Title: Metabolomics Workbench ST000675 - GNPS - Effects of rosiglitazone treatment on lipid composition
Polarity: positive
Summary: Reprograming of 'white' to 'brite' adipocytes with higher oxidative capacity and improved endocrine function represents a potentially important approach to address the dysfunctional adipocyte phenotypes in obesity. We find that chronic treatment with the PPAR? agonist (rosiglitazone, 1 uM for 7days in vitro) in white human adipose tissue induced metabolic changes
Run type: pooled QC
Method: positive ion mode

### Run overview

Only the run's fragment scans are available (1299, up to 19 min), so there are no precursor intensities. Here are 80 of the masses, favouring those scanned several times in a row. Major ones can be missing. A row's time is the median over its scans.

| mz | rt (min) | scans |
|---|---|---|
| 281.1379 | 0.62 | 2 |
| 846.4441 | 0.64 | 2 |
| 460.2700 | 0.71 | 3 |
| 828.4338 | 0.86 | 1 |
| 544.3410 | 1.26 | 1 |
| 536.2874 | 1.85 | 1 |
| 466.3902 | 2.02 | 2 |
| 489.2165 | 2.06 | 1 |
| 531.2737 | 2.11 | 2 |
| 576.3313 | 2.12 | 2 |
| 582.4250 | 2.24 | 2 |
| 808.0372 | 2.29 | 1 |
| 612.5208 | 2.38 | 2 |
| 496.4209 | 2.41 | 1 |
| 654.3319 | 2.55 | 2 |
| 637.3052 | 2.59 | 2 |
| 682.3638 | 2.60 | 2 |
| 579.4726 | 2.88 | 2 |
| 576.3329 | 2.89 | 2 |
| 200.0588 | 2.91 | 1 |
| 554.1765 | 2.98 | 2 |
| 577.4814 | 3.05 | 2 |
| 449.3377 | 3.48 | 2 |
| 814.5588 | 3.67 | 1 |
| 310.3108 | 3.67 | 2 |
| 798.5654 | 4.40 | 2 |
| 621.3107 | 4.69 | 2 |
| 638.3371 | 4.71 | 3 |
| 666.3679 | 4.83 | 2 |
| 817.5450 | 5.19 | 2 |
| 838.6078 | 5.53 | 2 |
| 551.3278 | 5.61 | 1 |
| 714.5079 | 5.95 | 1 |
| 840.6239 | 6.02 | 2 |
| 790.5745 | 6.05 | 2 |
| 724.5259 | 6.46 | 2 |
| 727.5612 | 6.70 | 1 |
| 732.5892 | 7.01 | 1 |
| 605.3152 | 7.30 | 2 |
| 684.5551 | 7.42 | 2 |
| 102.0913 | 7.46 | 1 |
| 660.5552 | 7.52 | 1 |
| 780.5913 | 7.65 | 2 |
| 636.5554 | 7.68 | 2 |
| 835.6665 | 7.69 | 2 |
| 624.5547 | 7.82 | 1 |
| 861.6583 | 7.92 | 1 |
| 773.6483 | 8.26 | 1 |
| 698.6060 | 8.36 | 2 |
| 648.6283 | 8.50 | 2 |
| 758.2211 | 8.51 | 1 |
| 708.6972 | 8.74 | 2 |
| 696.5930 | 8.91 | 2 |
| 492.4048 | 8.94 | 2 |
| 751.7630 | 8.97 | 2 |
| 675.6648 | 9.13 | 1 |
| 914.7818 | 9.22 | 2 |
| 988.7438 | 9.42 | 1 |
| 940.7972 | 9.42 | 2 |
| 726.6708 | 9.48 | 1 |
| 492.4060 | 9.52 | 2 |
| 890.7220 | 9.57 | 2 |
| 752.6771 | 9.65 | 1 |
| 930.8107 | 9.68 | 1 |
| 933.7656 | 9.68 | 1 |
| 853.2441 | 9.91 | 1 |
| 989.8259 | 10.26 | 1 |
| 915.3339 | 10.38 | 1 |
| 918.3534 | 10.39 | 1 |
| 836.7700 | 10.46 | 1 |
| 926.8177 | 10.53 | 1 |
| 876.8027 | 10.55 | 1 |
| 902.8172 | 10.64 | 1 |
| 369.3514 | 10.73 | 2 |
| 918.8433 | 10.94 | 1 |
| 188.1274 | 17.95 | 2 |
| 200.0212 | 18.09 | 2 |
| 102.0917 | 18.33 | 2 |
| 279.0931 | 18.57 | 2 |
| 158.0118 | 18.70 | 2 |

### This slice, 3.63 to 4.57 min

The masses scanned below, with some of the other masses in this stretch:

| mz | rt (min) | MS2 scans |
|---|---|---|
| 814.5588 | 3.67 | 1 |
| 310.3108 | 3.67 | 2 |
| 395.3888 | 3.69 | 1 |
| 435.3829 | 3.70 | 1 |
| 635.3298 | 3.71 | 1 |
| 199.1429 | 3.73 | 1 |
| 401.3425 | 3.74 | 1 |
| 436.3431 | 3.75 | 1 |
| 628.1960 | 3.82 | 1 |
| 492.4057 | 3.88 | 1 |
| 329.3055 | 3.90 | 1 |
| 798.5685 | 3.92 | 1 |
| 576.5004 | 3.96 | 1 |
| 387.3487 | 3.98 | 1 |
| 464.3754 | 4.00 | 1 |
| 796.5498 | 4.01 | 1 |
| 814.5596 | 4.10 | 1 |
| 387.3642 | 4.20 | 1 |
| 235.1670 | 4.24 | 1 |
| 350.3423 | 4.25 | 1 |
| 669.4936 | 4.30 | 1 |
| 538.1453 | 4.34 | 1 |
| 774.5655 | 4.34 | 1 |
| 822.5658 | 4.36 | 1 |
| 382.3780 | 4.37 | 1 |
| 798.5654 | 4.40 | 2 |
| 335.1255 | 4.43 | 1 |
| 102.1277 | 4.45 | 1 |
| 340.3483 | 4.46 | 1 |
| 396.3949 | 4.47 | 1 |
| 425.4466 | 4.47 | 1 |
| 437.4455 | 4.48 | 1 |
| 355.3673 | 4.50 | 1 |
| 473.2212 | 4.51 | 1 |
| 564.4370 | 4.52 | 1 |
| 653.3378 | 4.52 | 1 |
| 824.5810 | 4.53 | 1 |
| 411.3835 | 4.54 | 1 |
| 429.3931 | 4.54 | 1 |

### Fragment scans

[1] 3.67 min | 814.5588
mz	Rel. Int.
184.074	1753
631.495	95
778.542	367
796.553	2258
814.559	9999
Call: Tentative composition C44H81NO10P+. Class: Glycerophospholipids.
Peak assignments:
- m/z 184.074 C5H15NO4P+
- m/z 631.495 C39H67O6+
- m/z 778.542 C44H77NO8P+
- m/z 796.553 C44H79NO9P+
- m/z 814.559 C44H81NO10P+ (precursor)

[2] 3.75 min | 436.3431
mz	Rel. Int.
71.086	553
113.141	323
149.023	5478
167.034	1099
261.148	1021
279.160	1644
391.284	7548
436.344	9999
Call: Ion C26H46NO4+, likely [M+NH4]+ of C26H42O4; structure open. Class: Benzene and substituted derivatives.
Peak assignments:
- m/z 71.086 C5H11+
- m/z 149.023 C8H5O3+
- m/z 167.034 C8H7O4+
- m/z 279.160 C16H23O4+
- m/z 391.284 C24H39O4+
- m/z 436.344 C26H46NO4+ (precursor)

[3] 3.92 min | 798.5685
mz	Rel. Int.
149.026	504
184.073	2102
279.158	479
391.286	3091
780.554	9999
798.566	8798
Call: Ion C44H81NO9P+, likely [M+H]+ of C44H80NO9P; structure open. Class: Glycerophospholipids.
Peak assignments:
- m/z 184.073 C5H15NO4P+
- m/z 279.158 C16H23O4+
- m/z 391.286 C24H39O4+
- m/z 780.554 C44H79NO8P+
- m/z 798.566 C44H81NO9P+ (precursor)

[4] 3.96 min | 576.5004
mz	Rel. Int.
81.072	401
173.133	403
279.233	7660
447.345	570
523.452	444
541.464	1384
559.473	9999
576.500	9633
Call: Ion C36H66NO4+, likely [M+NH4]+ of C36H62O4; structure open. Class: Fatty Acyls.
Peak assignments:
- m/z 173.133 C13H17+
- m/z 279.233 C18H31O2+
- m/z 447.345 C28H47O4+
- m/z 523.452 C36H59O2+
- m/z 541.464 C36H61O3+
- m/z 559.473 C36H63O4+
- m/z 576.500 C36H66NO4+ (precursor)

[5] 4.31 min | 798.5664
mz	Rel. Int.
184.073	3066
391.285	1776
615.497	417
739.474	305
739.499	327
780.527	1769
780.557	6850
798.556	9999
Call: Ion C44H81NO9P+, likely [M+H]+ of C44H80NO9P; structure open. Class: Glycerophospholipids.
Peak assignments:
- m/z 184.073 C5H15NO4P+
- m/z 391.285 C24H39O4+
- m/z 615.497 C39H67O5+
- m/z 780.527 C44H77O9P+•
- m/z 780.557 C44H79NO8P+

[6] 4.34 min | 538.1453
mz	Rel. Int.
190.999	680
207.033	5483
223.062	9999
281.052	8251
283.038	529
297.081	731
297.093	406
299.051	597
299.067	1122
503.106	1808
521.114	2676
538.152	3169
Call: Reads as siloxane background ion.

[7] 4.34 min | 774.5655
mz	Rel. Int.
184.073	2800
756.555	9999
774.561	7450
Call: Likely the lipid PC 34:2;O (C42H80NO9P, [M+H]+).
Peak assignments:
- m/z 184.073 C5H15NO4P+
- m/z 756.555 C42H79NO8P+
- m/z 774.561 C42H81NO9P+ (precursor)

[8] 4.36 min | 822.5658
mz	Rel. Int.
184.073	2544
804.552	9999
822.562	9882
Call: Likely the lipid PC 38:6;O (C46H80NO9P, [M+H]+).
Peak assignments:
- m/z 184.073 C5H15NO4P+
- m/z 804.552 C46H79NO8P+
- m/z 822.562 C46H81NO9P+ (precursor)

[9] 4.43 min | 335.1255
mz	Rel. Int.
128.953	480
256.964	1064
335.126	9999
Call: Tentative composition C19H20NaO4+. This ion alone may not settle the call.

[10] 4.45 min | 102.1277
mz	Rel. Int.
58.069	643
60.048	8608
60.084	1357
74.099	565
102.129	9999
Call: Tentative composition C6H16N+.

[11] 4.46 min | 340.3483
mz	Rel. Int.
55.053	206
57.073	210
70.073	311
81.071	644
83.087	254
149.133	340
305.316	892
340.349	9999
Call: By mass alone: 83.087 C6H11+, 81.071 C6H9+.

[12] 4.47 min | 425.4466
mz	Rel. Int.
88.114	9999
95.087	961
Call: Tentative composition C27H57N2O+. A better scan would help confirm this.

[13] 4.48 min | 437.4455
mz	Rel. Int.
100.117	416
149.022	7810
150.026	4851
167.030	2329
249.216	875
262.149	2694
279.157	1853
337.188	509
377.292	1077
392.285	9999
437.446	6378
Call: Tentative composition C28H57N2O+. A better scan would help confirm this.

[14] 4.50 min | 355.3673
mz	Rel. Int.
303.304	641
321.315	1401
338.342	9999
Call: A weak lead: FA 22:1 amide, C22H43NO, [M+NH4]+. This ion alone may not settle the call.
Peak assignments:
- m/z 338.342 C22H44NO+

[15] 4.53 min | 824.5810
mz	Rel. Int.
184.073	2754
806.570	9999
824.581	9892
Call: A weak lead: PC O-38:6;O2, C46H82NO9P, [M+H]+.
Peak assignments:
- m/z 184.073 C5H15NO4P+
- m/z 806.570 C46H81NO8P+
- m/z 824.581 C46H83NO9P+ (precursor)

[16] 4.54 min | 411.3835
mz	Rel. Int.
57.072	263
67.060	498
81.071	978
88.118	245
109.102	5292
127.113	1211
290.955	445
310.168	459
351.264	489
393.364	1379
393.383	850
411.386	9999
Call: Tentative composition C26H51O3+. This ion alone may not settle the call.
Peak assignments:
- m/z 81.071 C6H9+
- m/z 109.102 C8H13+
- m/z 127.113 C8H15O+
- m/z 411.386 C26H51O3+ (precursor)

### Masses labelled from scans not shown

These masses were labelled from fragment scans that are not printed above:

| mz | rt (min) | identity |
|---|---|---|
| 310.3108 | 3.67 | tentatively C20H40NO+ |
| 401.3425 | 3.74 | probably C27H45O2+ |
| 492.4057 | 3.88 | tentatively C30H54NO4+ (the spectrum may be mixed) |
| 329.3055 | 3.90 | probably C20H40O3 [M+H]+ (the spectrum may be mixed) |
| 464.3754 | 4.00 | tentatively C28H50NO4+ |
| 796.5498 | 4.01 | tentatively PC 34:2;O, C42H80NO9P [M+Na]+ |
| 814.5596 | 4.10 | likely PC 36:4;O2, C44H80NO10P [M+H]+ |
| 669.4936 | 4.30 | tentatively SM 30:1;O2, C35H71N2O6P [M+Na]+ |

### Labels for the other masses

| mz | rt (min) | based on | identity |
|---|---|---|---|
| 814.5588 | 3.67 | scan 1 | tentatively C44H81NO10P+ |
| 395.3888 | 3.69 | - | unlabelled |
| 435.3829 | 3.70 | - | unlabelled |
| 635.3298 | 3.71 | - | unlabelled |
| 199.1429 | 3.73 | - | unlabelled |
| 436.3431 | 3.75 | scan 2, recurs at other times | probably C26H42O4 [M+NH4]+ (perhaps background, or a peak's tail) |
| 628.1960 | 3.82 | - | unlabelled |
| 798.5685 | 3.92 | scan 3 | probably C44H80NO9P [M+H]+ |
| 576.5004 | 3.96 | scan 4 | probably C36H62O4 [M+NH4]+ |
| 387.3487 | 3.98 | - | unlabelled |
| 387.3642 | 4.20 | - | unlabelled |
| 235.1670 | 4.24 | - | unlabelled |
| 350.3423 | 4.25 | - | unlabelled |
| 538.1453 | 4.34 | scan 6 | probably a siloxane background ion |
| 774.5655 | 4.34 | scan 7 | likely PC 34:2;O, C42H80NO9P [M+H]+ |
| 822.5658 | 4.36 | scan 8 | likely PC 38:6;O, C46H80NO9P [M+H]+ |
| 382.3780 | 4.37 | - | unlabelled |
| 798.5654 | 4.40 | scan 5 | probably C44H80NO9P [M+H]+ |
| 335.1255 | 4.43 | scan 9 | tentatively C19H20NaO4+ |
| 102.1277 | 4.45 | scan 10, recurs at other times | tentatively C6H16N+ (perhaps background, or a peak's tail) |
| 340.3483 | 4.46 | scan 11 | unlabelled |
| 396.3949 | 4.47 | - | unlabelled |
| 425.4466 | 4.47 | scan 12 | tentatively C27H57N2O+ |
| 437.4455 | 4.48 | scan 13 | tentatively C28H57N2O+ |
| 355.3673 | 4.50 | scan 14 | tentatively FA 22:1 amide, C22H43NO [M+NH4]+, usually a lab contaminant |
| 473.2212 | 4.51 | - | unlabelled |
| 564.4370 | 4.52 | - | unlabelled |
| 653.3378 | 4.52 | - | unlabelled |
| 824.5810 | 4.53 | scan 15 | tentatively PC O-38:6;O2, C46H82NO9P [M+H]+ |
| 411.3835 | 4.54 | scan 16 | tentatively C26H51O3+ |
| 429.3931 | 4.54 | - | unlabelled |